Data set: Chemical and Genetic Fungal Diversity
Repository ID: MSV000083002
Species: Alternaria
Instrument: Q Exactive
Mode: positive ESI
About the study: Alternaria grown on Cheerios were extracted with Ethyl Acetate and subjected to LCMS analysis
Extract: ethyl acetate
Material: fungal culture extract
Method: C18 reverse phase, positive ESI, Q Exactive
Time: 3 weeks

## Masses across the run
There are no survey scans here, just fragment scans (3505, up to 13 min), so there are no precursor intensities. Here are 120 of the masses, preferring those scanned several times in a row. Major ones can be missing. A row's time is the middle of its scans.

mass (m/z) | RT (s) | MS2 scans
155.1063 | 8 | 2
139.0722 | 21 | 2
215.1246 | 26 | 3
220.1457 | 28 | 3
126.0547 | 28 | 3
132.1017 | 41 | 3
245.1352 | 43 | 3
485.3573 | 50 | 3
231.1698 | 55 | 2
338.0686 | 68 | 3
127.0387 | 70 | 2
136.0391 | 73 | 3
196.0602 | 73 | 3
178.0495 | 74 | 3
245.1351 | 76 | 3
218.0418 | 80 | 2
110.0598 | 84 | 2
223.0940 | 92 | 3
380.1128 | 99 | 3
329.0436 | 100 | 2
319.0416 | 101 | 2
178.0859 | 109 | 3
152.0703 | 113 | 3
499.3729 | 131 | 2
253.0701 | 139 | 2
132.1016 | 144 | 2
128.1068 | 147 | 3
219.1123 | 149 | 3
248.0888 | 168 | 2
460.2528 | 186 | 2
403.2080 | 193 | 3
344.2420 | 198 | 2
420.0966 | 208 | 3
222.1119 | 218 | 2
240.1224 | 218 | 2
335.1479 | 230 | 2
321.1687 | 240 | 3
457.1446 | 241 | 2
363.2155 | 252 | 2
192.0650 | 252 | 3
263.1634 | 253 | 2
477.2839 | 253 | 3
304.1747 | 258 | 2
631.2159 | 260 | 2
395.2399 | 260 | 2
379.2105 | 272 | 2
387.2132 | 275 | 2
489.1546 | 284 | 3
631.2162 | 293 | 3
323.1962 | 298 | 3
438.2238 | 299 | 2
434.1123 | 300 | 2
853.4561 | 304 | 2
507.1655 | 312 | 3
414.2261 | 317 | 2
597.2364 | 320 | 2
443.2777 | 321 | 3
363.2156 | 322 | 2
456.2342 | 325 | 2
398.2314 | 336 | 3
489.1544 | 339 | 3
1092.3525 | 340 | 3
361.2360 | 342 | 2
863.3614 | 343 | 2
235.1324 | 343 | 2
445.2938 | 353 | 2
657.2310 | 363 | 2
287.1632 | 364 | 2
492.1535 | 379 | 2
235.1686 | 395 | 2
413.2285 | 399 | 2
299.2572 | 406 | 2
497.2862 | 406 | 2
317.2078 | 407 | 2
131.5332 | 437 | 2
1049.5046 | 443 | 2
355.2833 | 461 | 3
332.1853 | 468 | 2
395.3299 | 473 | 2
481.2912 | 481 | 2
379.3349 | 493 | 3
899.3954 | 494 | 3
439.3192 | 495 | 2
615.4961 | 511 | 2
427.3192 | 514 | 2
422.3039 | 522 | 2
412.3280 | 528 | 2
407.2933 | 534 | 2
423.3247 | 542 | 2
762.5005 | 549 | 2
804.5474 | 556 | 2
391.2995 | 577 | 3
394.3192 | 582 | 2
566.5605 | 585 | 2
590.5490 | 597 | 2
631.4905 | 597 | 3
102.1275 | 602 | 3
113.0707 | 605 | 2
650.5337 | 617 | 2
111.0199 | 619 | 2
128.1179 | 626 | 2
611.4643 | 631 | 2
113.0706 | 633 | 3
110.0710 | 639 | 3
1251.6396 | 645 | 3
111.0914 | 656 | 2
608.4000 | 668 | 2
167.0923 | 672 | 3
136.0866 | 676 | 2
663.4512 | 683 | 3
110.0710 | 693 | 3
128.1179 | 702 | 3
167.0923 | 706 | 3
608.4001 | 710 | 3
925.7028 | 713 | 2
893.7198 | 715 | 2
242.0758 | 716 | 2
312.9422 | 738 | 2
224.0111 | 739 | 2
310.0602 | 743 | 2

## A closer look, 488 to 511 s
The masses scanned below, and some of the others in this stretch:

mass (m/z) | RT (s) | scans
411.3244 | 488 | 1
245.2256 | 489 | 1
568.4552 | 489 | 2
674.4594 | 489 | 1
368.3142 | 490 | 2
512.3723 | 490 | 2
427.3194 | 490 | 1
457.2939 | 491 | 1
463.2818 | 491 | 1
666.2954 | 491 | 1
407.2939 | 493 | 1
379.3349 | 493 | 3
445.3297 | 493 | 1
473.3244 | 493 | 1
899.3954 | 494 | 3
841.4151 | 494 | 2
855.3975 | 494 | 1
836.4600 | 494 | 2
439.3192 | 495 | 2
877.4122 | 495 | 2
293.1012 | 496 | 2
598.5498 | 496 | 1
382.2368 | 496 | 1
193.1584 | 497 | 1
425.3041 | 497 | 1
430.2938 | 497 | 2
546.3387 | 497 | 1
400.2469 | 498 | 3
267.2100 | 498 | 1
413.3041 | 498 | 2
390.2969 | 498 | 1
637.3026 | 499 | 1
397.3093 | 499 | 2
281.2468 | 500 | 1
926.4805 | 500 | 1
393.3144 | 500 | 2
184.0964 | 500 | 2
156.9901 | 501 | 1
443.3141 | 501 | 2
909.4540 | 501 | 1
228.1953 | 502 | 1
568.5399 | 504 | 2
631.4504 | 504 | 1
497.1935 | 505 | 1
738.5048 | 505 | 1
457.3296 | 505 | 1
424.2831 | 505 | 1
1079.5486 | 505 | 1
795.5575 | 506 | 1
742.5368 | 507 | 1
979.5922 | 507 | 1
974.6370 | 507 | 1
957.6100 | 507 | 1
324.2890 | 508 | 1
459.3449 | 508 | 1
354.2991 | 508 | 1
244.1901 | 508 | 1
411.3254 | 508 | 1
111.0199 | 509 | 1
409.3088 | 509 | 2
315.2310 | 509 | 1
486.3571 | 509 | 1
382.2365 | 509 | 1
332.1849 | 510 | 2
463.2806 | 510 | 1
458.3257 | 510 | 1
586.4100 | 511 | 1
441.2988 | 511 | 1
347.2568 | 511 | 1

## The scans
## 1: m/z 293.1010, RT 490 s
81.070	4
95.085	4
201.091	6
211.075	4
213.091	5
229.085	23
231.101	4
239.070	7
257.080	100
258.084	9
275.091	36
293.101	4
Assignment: [M+H]+ of C15H16O6. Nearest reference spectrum Altenuene, COc1cc(O)c2c(c1)C1=CC(O)C(O)CC1(C)OC2=O; the fit is partial, so an isomer is as likely. Belongs to Organoheterocyclic compounds > Benzopyrans.
Fragment ions:
- 201.091 = C13H13O2+ (C2H4O4 lost)
- 211.075 = C14H11O2+
- 213.091 = C14H13O2+ (CH4O4 lost)
- 229.085 = C14H13O3+ (CH2O2 + H2O lost)
- 231.101 = C14H15O3+ (CH2O3 lost)
- 239.070 = C15H11O3+ (3 H2O lost)
- 257.080 = C15H13O4+ (2 H2O lost)
- 275.091 = C15H15O5+ (H2O lost)
- 293.101 = C15H17O6+ (precursor)

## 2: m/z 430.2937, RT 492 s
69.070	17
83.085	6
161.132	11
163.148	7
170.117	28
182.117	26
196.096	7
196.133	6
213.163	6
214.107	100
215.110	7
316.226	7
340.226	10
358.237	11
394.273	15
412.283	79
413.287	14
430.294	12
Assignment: C26H39NO4, [M+H]+, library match (level 2). SMILES C1C(C)CC2C=CC(C3(C)OC3C)C(C(=O)c3c(O)c(C(C)CC)n(C)c3O)C2C1C.
Fragment ions:
- 69.070 = C5H9+
- 161.132 = C12H17+
- 163.148 = C12H19+
- 170.117 = C9H16NO2+ (*c1c(O)c(C(C)CC)n(C)c1O)
- 182.117 = C10H16NO2+
- 196.096 = C10H14NO3+ (*C(=O)c1c(O)c(C(C)CC)n(C)c1O)
- 196.133 = C11H18NO2+
- 213.163 = C16H21+
- 214.107 = C10H16NO4+
- 316.226 = C20H30NO2+
- 340.226 = C22H30NO2+ (C4H10O2 lost)
- 358.237 = C22H32NO3+ (*C1C=CC2CC(C)CC(C)C2C1C(=O)c1c(O)c(C(C)CC)n(C)c1O)
- 394.273 = C26H36NO2+ (2 H2O lost)
- 412.283 = C26H38NO3+ (H2O lost)
- 430.294 = C26H40NO4+ (precursor)

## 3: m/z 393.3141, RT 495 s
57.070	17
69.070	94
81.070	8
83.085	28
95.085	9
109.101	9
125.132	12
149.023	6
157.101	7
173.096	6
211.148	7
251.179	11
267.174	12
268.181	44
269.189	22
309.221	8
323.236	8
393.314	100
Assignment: Ion formula C28H41O+; adduct and structure open.
Fragment ions:
- 57.070 = C4H9+
- 69.070 = C5H9+
- 81.070 = C6H9+
- 83.085 = C6H11+
- 95.085 = C7H11+
- 109.101 = C8H13+
- 125.132 = C9H17+
- 157.101 = C12H13+
- 173.096 = C12H13O+
- 211.148 = C16H19+
- 251.179 = C19H23+
- 267.174 = C19H23O+
- 268.181 = C19H24O+•
- 269.189 = C19H25O+
- 309.221 = C22H29O+ (C6H12 lost)
- 323.236 = C23H31O+ (C5H10 lost)
- 393.314 = C28H41O+ (precursor)

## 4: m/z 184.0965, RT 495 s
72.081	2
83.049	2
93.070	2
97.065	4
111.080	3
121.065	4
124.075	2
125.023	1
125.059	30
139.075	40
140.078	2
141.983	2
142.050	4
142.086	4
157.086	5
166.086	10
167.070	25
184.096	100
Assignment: Ion C9H14NO3+, likely [M+H]+ of C9H13NO3; structure open.
Possible structures for C9H13NO3 [M+H]+ (probability):
- 3-Aipta, CC(=O)C1=C(O)C(C(C)C)NC1=O: 0.15
- none of these: 0.85
Fragment ions:
- 72.081 = C4H10N+
- 83.049 = C5H7O+
- 93.070 = C7H9+ (C2H5NO3 lost)
- 97.065 = C6H9O+ (C3H5NO2 lost)
- 111.080 = C7H11O+ (C2H3NO2 lost)
- 121.065 = C8H9O+ (CH5NO2 lost)
- 124.075 = C7H10NO+ (C2H4O2 lost)
- 125.059 = C7H9O2+ (C2H5NO lost)
- 139.075 = C8H11O2+ (CH3NO lost)
- 142.050 = C6H8NO3+ (C3H6 lost)
- 142.086 = C7H12NO2+ (C2H2O lost)
- 157.086 = C8H13O3+ (HCN lost)
- 166.086 = C9H12NO2+ (H2O lost)
- 167.070 = C9H11O3+ (NH3 lost)
- 184.096 = C9H14NO3+ (precursor)

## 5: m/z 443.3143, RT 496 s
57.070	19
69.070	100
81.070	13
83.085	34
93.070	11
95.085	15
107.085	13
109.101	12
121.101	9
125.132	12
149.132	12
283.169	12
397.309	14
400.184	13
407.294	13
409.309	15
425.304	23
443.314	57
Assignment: Ion formula C28H43O4+; adduct and structure open.
Fragment ions:
- 57.070 = C4H9+
- 69.070 = C5H9+
- 81.070 = C6H9+
- 83.085 = C6H11+
- 93.070 = C7H9+
- 95.085 = C7H11+
- 107.085 = C8H11+
- 109.101 = C8H13+
- 125.132 = C9H17+
- 149.132 = C11H17+
- 283.169 = C19H23O2+
- 397.309 = C27H41O2+ (CH2O2 lost)
- 407.294 = C28H39O2+ (2 H2O lost)
- 425.304 = C28H41O3+ (H2O lost)
- 443.314 = C28H43O4+ (precursor)

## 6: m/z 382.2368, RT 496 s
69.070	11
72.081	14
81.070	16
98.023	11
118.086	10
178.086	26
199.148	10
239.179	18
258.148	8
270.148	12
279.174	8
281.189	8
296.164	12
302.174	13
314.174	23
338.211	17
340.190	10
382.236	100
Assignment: Ion formula C24H32NO3+; adduct and structure open.
Fragment ions:
- 69.070 = C5H9+
- 72.081 = C4H10N+
- 81.070 = C6H9+
- 98.023 = C4H4NO2+
- 118.086 = C5H12NO2+
- 178.086 = C10H12NO2+
- 199.148 = C15H19+
- 239.179 = C18H23+
- 258.148 = C16H20NO2+
- 270.148 = C17H20NO2+
- 279.174 = C20H23O+
- 281.189 = C20H25O+
- 296.164 = C19H22NO2+ (C5H10O lost)
- 302.174 = C18H24NO3+ (C6H8 lost)
- 314.174 = C19H24NO3+ (C5H8 lost)
- 338.211 = C22H28NO2+ (C2H4O lost)
- 340.190 = C21H26NO3+ (C3H6 lost)
- 382.236 = C24H32NO3+ (precursor)

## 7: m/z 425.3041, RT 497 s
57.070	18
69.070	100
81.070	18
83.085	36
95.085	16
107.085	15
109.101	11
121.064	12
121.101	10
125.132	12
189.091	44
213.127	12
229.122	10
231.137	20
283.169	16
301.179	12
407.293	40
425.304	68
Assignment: Ion formula C28H41O3+; adduct and structure open.
Fragment ions:
- 57.070 = C4H9+
- 69.070 = C5H9+
- 81.070 = C6H9+
- 83.085 = C6H11+
- 95.085 = C7H11+
- 107.085 = C8H11+
- 109.101 = C8H13+
- 121.064 = C8H9O+
- 125.132 = C9H17+
- 189.091 = C12H13O2+
- 213.127 = C15H17O+
- 229.122 = C15H17O2+
- 231.137 = C15H19O2+
- 283.169 = C19H23O2+
- 301.179 = C19H25O3+
- 407.293 = C28H39O2+ (H2O lost)
- 425.304 = C28H41O3+ (precursor)

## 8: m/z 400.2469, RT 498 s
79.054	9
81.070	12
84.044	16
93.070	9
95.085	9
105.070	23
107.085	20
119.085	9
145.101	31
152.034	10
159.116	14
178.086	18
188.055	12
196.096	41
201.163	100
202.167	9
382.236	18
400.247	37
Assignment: Level 3: C24H33NO4 | [M+H]+ | Altersetin or isomer | CC=CC=CC1C=CC2CC(C)CCC2C1(C)C(O)=C1C(=O)C(C(C)O)N=C1O The spectrum does not separate it from CC=CC=CC1C=CC2CC(C)CCC2C1(C)C(=O)c1c(O)[nH]c(C(C)O)c1O. Class: Organoheterocyclic compounds > Pyrrolines.
Fragment ions:
- 79.054 = C6H7+
- 81.070 = C6H9+
- 84.044 = C4H6NO+
- 93.070 = C7H9+
- 95.085 = C7H11+
- 105.070 = C8H9+
- 107.085 = C8H11+
- 119.085 = C9H11+
- 145.101 = C11H13+
- 152.034 = C7H6NO3+
- 159.116 = C12H15+
- 178.086 = C10H12NO2+
- 196.096 = C10H14NO3+
- 201.163 = C15H21+
- 382.236 = C24H32NO3+ (H2O lost)
- 400.247 = C24H34NO4+ (precursor)

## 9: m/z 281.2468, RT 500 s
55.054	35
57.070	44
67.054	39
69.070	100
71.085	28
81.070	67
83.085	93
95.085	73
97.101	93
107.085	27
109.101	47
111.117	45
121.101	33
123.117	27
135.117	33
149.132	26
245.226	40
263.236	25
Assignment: Ion formula C18H33O2+; adduct and structure open. Likely class: Fatty Acyls.
Fragment ions:
- 55.054 = C4H7+
- 57.070 = C4H9+
- 67.054 = C5H7+
- 69.070 = C5H9+
- 71.085 = C5H11+
- 81.070 = C6H9+
- 83.085 = C6H11+
- 95.085 = C7H11+
- 97.101 = C7H13+
- 107.085 = C8H11+
- 109.101 = C8H13+
- 111.117 = C8H15+
- 123.117 = C9H15+
- 135.117 = C10H15+
- 149.132 = C11H17+
- 245.226 = C18H29+ (2 H2O lost)
- 263.236 = C18H31O+ (H2O lost)

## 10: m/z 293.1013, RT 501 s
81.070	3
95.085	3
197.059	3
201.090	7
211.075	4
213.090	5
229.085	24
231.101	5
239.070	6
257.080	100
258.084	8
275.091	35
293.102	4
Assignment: Level 2: Altenuene | C15H16O6 | [M+H]+ | COc1cc(O)c2c(c1)C1=CC(O)C(O)CC1(C)OC2=O. (Organoheterocyclic compounds / Benzopyrans).
Fragment ions:
- 197.059 = C13H9O2+
- 201.090 = C13H13O2+ (C2H4O4 lost)
- 211.075 = C14H11O2+
- 213.090 = C14H13O2+ (CH4O4 lost)
- 229.085 = C14H13O3+ (CH2O2 + H2O lost)
- 231.101 = C14H15O3+ (CH2O3 lost)
- 239.070 = C15H11O3+ (3 H2O lost)
- 257.080 = C15H13O4+ (2 H2O lost)
- 275.091 = C15H15O5+ (H2O lost)
- 293.102 = C15H17O6+ (precursor)

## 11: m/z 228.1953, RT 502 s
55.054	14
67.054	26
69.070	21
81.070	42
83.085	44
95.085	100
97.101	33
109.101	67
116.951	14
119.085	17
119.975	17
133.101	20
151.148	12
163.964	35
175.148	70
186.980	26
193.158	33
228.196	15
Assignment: Ion formula C13H26NO2+; adduct and structure open. Likely class: Fatty Acyls.
Fragment ions:
- 55.054 = C4H7+
- 67.054 = C5H7+
- 69.070 = C5H9+
- 81.070 = C6H9+
- 83.085 = C6H11+
- 95.085 = C7H11+
- 97.101 = C7H13+
- 109.101 = C8H13+
- 119.085 = C9H11+
- 133.101 = C10H13+
- 151.148 = C11H19+ (C2H7NO2 lost)
- 175.148 = C13H19+ (2 H2O + NH3 lost)
- 193.158 = C13H21O+ (H2O + NH3 lost)
- 228.196 = C13H26NO2+ (precursor)

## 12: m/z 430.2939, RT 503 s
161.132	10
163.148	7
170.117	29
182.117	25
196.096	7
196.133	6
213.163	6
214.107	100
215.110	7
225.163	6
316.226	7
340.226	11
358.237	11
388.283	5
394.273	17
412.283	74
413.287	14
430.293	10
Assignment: [M+H]+ of C26H39NO4; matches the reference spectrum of CCC(C)c1c(O)c(C(=O)C2C3C(C)CC(C)CC3C=CC2C2(C)OC2C)c(O)n1C. A positional isomer or stereoisomer could give the same spectrum.
Fragment ions:
- 161.132 = C12H17+
- 163.148 = C12H19+
- 170.117 = C9H16NO2+ (*c1c(O)c(C(C)CC)n(C)c1O)
- 182.117 = C10H16NO2+
- 196.096 = C10H14NO3+ (*C(=O)c1c(O)c(C(C)CC)n(C)c1O)
- 196.133 = C11H18NO2+
- 213.163 = C16H21+
- 214.107 = C10H16NO4+
- 225.163 = C17H21+
- 316.226 = C20H30NO2+
- 340.226 = C22H30NO2+ (C4H10O2 lost)
- 358.237 = C22H32NO3+ (*C1C=CC2CC(C)CC(C)C2C1C(=O)c1c(O)c(C(C)CC)n(C)c1O)
- 388.283 = C24H38NO3+ (C2H2O lost)
- 394.273 = C26H36NO2+ (2 H2O lost)
- 412.283 = C26H38NO3+ (H2O lost)
- 430.293 = C26H40NO4+ (precursor)

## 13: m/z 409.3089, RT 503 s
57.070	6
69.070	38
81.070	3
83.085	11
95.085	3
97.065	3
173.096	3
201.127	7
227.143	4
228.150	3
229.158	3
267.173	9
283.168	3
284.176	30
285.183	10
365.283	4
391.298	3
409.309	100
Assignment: Ion formula probably C28H41O2+.
Fragment ions:
- 57.070 = C4H9+
- 69.070 = C5H9+
- 81.070 = C6H9+
- 83.085 = C6H11+
- 95.085 = C7H11+
- 97.065 = C6H9O+
- 173.096 = C12H13O+
- 201.127 = C14H17O+
- 227.143 = C16H19O+
- 229.158 = C16H21O+
- 267.173 = C19H23O+
- 283.168 = C19H23O2+
- 284.176 = C19H24O2+•
- 365.283 = C26H37O+ (C2H4O lost)
- 391.298 = C28H39O+ (H2O lost)
- 409.309 = C28H41O2+ (precursor)

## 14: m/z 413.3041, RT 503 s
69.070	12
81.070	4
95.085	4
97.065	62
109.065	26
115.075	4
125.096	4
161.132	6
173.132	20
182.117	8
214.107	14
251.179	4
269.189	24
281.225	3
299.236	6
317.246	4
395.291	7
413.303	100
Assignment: Ion formula probably C27H41O3+.
Possible structures for C27H40O3 [M+H]+ (probability):
- spirost-4-en-3-one, CC1CCC2(OC1)OC1CC3C4CCC5=CC(=O)CCC5(C)C4CCC3(C)C1C2C: 0.44
- none of these: 0.56
Fragment ions:
- 69.070 = C5H9+
- 81.070 = C6H9+
- 95.085 = C7H11+
- 97.065 = C6H9O+
- 109.065 = C7H9O+
- 115.075 = C6H11O2+
- 125.096 = C8H13O+
- 161.132 = C12H17+
- 173.132 = C13H17+
- 251.179 = C19H23+
- 269.189 = C19H25O+
- 281.225 = C21H29+
- 299.236 = C21H31O+
- 317.246 = C21H33O2+ (C6H8O lost)
- 413.303 = C27H41O3+ (precursor)

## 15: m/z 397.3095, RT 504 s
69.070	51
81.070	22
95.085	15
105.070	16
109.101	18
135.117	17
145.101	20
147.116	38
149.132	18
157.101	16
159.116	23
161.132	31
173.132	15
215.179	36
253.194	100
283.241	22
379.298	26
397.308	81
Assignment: Ion formula C27H41O2+; adduct and structure open.
Fragment ions:
- 69.070 = C5H9+
- 81.070 = C6H9+
- 95.085 = C7H11+
- 105.070 = C8H9+
- 109.101 = C8H13+
- 135.117 = C10H15+
- 145.101 = C11H13+
- 147.116 = C11H15+
- 149.132 = C11H17+
- 157.101 = C12H13+
- 159.116 = C12H15+
- 161.132 = C12H17+
- 173.132 = C13H17+
- 215.179 = C16H23+
- 253.194 = C19H25+
- 283.241 = C21H31+
- 379.298 = C27H39O+ (H2O lost)
- 397.308 = C27H41O2+ (precursor)

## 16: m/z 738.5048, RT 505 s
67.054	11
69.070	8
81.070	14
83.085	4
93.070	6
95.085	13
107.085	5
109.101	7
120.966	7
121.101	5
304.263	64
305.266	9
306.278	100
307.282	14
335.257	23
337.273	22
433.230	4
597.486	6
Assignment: Ion C41H73NO8P+, likely [M+H]+ of C41H72NO8P; structure open. Likely class: Glycerophospholipids.
Possible structures for C41H72NO8P [M+H]+ (probability):
- CCC=CCC=CCC=CCCCCCCCC(=O)OCC(O)COP(=O)(O)OCCNC(=O)CCCCCCCC=CCC=CCCCCC: 0.24
- none of these: 0.76
Fragment ions:
- 67.054 = C5H7+
- 69.070 = C5H9+
- 81.070 = C6H9+
- 83.085 = C6H11+
- 93.070 = C7H9+
- 95.085 = C7H11+
- 107.085 = C8H11+
- 109.101 = C8H13+
- 304.263 = C20H34NO+
- 306.278 = C20H36NO+
- 335.257 = C21H35O3+
- 337.273 = C21H37O3+
- 597.486 = C39H65O4+

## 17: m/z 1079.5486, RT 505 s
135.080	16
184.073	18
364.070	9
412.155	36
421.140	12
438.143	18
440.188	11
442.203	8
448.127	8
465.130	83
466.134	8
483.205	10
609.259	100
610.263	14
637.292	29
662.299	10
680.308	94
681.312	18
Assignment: By mass alone: 135.080 C9H11O+.

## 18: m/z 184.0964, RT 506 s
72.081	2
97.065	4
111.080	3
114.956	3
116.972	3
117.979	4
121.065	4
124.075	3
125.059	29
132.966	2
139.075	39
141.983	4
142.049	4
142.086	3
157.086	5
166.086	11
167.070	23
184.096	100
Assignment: Ion C9H14NO3+, likely [M+H]+ of C9H13NO3; structure open.
Possible structures for C9H13NO3 [M+H]+ (probability):
- 3-Aipta, CC(=O)C1=C(O)C(C(C)C)NC1=O: 0.15
- none of these: 0.85
Fragment ions:
- 72.081 = C4H10N+
- 97.065 = C6H9O+ (C3H5NO2 lost)
- 111.080 = C7H11O+ (C2H3NO2 lost)
- 121.065 = C8H9O+ (CH5NO2 lost)
- 124.075 = C7H10NO+ (C2H4O2 lost)
- 125.059 = C7H9O2+ (C2H5NO lost)
- 139.075 = C8H11O2+ (CH3NO lost)
- 142.049 = C6H8NO3+ (C3H6 lost)
- 142.086 = C7H12NO2+ (C2H2O lost)
- 157.086 = C8H13O3+ (HCN lost)
- 166.086 = C9H12NO2+ (H2O lost)
- 167.070 = C9H11O3+ (NH3 lost)
- 184.096 = C9H14NO3+ (precursor)

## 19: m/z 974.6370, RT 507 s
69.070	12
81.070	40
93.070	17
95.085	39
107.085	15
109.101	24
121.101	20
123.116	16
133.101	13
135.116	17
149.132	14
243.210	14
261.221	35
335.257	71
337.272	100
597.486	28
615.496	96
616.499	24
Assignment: By mass alone: 149.132 C11H17+, 135.116 C10H15+, 133.101 C10H13+, 123.116 C9H15+, 109.101 C8H13+, 107.085 C8H11+, 95.085 C7H11+, 93.070 C7H9+, 81.070 C6H9+, 69.070 C5H9+.

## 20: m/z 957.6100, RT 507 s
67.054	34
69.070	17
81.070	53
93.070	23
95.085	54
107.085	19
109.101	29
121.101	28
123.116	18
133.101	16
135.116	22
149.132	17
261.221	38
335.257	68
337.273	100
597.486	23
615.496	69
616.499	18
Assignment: By mass alone: 149.132 C11H17+, 135.116 C10H15+, 133.101 C10H13+, 123.116 C9H15+, 109.101 C8H13+, 107.085 C8H11+, 95.085 C7H11+, 93.070 C7H9+, 81.070 C6H9+, 69.070 C5H9+, 67.054 C5H7+.

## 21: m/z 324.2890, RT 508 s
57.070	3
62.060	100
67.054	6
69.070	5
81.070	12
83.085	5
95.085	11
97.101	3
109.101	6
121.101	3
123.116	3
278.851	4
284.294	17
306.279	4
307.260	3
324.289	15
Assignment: [M+H]+ of NAE 18:2, C20H37NO2.
Fragment ions:
- 62.060 = C2H8NO+
- 67.054 = C5H7+
- 69.070 = C5H9+
- 81.070 = C6H9+
- 83.085 = C6H11+
- 95.085 = C7H11+
- 109.101 = C8H13+
- 324.289 = C20H38NO2+ (precursor)

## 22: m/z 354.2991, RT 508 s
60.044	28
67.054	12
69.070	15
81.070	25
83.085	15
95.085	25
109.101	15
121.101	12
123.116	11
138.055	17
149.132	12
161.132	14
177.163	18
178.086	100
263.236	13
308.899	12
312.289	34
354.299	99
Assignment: Ion formula probably C21H40NO3+.
Fragment ions:
- 60.044 = C2H6NO+
- 67.054 = C5H7+
- 69.070 = C5H9+
- 81.070 = C6H9+
- 83.085 = C6H11+
- 95.085 = C7H11+
- 109.101 = C8H13+
- 123.116 = C9H15+
- 138.055 = C7H8NO2+
- 149.132 = C11H17+
- 161.132 = C12H17+
- 177.163 = C13H21+
- 263.236 = C18H31O+ (C3H9NO2 lost)
- 312.289 = C19H38NO2+ (C2H2O lost)
- 354.299 = C21H40NO3+ (precursor)

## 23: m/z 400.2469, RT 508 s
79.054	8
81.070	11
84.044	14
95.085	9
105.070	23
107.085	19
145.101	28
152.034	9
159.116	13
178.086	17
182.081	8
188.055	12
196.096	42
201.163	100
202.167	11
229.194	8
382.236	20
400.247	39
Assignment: [M+H]+ of C24H33NO4. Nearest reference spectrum Altersetin, CC=CC=CC1C=CC2CC(C)CCC2C1(C)C(O)=C1C(=O)C(C(C)O)N=C1O; the fit is partial, so an isomer is as likely. Ambiguous: CC=CC=CC1C=CC2CC(C)CCC2C1(C)C(=O)c1c(O)[nH]c(C(C)O)c1O fits too. Class: Organoheterocyclic compounds / Pyrrolines.
Fragment ions:
- 79.054 = C6H7+
- 81.070 = C6H9+
- 84.044 = C4H6NO+
- 95.085 = C7H11+
- 105.070 = C8H9+
- 107.085 = C8H11+
- 145.101 = C11H13+
- 152.034 = C7H6NO3+
- 159.116 = C12H15+
- 178.086 = C10H12NO2+
- 182.081 = C9H12NO3+
- 196.096 = C10H14NO3+
- 201.163 = C15H21+
- 382.236 = C24H32NO3+ (H2O lost)
- 400.247 = C24H34NO4+ (precursor)

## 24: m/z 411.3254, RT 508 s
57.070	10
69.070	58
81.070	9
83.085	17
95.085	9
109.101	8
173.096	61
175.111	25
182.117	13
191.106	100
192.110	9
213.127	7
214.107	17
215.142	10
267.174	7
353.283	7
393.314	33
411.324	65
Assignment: Ion formula C28H43O2+; adduct and structure open.
Fragment ions:
- 57.070 = C4H9+
- 69.070 = C5H9+
- 81.070 = C6H9+
- 83.085 = C6H11+
- 95.085 = C7H11+
- 109.101 = C8H13+
- 173.096 = C12H13O+
- 175.111 = C12H15O+
- 191.106 = C12H15O2+
- 213.127 = C15H17O+
- 215.142 = C15H19O+
- 267.174 = C19H23O+
- 353.283 = C25H37O+ (C3H6O lost)
- 393.314 = C28H41O+ (H2O lost)
- 411.324 = C28H43O2+ (precursor)

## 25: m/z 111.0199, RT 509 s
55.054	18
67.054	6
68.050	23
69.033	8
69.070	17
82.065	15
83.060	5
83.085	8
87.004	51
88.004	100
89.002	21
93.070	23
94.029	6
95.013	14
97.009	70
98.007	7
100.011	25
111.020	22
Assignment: Unassigned.

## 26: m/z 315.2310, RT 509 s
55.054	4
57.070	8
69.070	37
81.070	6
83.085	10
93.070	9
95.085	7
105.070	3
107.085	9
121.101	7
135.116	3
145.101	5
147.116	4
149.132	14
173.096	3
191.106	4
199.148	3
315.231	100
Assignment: Ion formula C21H31O2+; adduct and structure open.
Fragment ions:
- 55.054 = C4H7+
- 57.070 = C4H9+
- 69.070 = C5H9+
- 81.070 = C6H9+
- 83.085 = C6H11+
- 93.070 = C7H9+
- 95.085 = C7H11+
- 105.070 = C8H9+
- 107.085 = C8H11+
- 135.116 = C10H15+
- 145.101 = C11H13+
- 147.116 = C11H15+
- 149.132 = C11H17+
- 173.096 = C12H13O+
- 191.106 = C12H15O2+
- 199.148 = C15H19+
- 315.231 = C21H31O2+ (precursor)

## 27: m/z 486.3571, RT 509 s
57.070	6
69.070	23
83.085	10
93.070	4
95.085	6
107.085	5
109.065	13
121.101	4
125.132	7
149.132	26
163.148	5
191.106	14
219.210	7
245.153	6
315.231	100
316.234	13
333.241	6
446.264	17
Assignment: Ion formula probably C30H48NO4+. This ion alone may not settle the call.
Fragment ions:
- 57.070 = C4H9+
- 69.070 = C5H9+
- 83.085 = C6H11+
- 93.070 = C7H9+
- 95.085 = C7H11+
- 107.085 = C8H11+
- 109.065 = C7H9O+
- 125.132 = C9H17+
- 149.132 = C11H17+
- 163.148 = C12H19+
- 191.106 = C12H15O2+
- 219.210 = C16H27+
- 245.153 = C16H21O2+
- 315.231 = C21H31O2+
- 333.241 = C21H33O3+

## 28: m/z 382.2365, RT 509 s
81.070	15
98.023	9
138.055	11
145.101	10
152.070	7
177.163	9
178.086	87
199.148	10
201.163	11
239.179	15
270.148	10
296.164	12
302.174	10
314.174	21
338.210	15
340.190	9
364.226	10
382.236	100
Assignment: Ion formula C24H32NO3+; adduct and structure open.
Fragment ions:
- 81.070 = C6H9+
- 98.023 = C4H4NO2+
- 138.055 = C7H8NO2+
- 145.101 = C11H13+
- 152.070 = C8H10NO2+
- 177.163 = C13H21+
- 178.086 = C10H12NO2+
- 199.148 = C15H19+
- 201.163 = C15H21+
- 239.179 = C18H23+
- 270.148 = C17H20NO2+
- 296.164 = C19H22NO2+ (C5H10O lost)
- 302.174 = C18H24NO3+ (C6H8 lost)
- 314.174 = C19H24NO3+ (C5H8 lost)
- 338.210 = C22H28NO2+ (C2H4O lost)
- 340.190 = C21H26NO3+ (C3H6 lost)
- 364.226 = C24H30NO2+ (H2O lost)
- 382.236 = C24H32NO3+ (precursor)

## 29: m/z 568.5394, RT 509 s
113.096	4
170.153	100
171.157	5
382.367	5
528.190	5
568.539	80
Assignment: Formula C34H69N3O3 ([M+H]+), rings plus double bonds: 2. No structure assigned.
Fragment ions:
- 113.096 = C7H13O+
- 170.153 = C10H20NO+
- 382.367 = C24H48NO2+
- 568.539 = C34H70N3O3+ (precursor)

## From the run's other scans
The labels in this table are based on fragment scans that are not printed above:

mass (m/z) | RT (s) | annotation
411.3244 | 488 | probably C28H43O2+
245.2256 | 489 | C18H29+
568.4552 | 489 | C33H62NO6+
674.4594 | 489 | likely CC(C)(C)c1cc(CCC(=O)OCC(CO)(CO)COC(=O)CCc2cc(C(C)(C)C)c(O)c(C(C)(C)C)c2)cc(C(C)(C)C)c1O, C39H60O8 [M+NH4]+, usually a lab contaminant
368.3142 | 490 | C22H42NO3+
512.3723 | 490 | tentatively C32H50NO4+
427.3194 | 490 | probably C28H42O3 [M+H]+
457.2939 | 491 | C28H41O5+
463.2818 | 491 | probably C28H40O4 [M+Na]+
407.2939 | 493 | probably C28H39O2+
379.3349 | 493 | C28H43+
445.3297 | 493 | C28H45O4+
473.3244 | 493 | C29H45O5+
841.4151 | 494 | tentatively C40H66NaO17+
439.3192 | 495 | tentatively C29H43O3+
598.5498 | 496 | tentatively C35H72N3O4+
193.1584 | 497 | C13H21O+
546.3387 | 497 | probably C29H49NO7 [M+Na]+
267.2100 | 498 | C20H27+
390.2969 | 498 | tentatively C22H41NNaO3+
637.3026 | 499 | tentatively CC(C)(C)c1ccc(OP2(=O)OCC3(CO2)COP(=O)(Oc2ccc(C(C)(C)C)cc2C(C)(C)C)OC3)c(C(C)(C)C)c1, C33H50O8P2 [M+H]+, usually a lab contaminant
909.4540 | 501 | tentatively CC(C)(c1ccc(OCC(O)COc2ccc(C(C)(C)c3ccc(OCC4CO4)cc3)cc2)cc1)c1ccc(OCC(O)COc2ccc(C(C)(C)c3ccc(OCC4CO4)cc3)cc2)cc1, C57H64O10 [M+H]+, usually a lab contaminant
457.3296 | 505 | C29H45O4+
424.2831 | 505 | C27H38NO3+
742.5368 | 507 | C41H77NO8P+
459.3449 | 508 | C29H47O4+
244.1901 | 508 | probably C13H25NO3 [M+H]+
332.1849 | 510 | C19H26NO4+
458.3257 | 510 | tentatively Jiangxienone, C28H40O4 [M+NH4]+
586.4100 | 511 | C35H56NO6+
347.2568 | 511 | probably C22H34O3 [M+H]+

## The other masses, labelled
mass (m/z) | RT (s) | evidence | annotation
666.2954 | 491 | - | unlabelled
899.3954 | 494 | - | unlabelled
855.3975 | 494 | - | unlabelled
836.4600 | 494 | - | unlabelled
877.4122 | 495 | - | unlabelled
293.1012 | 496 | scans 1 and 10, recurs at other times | putatively Altenuene, C15H16O6 [M+H]+ (perhaps background, or a peak's tail)
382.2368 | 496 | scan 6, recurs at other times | C24H32NO3+ (perhaps background, or a peak's tail)
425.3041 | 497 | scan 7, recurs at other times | C28H41O3+ (perhaps background, or a peak's tail)
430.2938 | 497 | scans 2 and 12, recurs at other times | putatively CCC(C)c1c(O)c(C(=O)C2C3C(C)CC(C)CC3C=CC2C2(C)OC2C)c(O)n1C, C26H39NO4 [M+H]+ (perhaps background, or a peak's tail)
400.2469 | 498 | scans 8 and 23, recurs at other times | tentatively Altersetin or an isomer, C24H33NO4 [M+H]+ (perhaps background, or a peak's tail)
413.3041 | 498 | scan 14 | tentatively C27H41O3+
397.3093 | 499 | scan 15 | C27H41O2+
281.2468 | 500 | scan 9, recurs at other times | C18H33O2+ (perhaps background, or a peak's tail)
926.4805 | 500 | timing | probably [M+NH4]+ of the molecule that gives 909.4540 (C57H64O10), usually a lab contaminant
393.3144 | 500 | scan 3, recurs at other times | C28H41O+ (perhaps background, or a peak's tail)
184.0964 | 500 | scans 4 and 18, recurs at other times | probably C9H13NO3 [M+H]+ (perhaps background, or a peak's tail)
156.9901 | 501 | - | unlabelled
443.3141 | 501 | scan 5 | C28H43O4+
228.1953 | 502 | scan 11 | C13H26NO2+
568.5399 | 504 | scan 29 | probably C34H69N3O3 [M+H]+
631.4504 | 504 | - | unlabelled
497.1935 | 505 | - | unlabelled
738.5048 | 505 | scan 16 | probably C41H72NO8P [M+H]+
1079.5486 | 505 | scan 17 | unlabelled
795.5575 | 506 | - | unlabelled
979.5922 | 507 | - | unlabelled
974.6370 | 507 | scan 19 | unlabelled
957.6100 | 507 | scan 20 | unlabelled
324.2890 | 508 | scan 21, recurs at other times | NAE 18:2, C20H37NO2 [M+H]+ (perhaps background, or a peak's tail)
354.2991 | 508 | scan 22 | tentatively C21H40NO3+
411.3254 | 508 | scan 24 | C28H43O2+
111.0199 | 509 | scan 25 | unlabelled
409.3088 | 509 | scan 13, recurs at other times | tentatively C28H41O2+ (perhaps background, or a peak's tail)
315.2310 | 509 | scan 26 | C21H31O2+
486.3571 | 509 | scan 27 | tentatively C30H48NO4+
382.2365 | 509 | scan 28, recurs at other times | C24H32NO3+ (perhaps background, or a peak's tail)
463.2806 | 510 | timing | probably [M+Na]+ of the molecule that gives 458.3257 (tentatively Jiangxienone)
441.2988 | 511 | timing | probably [M+H]+ of the molecule that gives 458.3257 (tentatively Jiangxienone)

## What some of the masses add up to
- At 501 s, 2 masses probably come from one molecule, tentatively CC(C)(c1ccc(OCC(O)COc2ccc(C(C)(C)c3ccc(OCC4CO4)cc3)cc2)cc1)c1ccc(OCC(O)COc2ccc(C(C)(C)c3ccc(OCC4CO4)cc3)cc2)cc1 (C57H64O10), usually a lab contaminant: 909.4540 [M+H]+ and 926.4805 [M+NH4]+.
- At 510 s, 3 masses probably come from one molecule, tentatively Jiangxienone (C28H40O4): 458.3257 [M+NH4]+, 441.2988 [M+H]+ and 463.2806 [M+Na]+.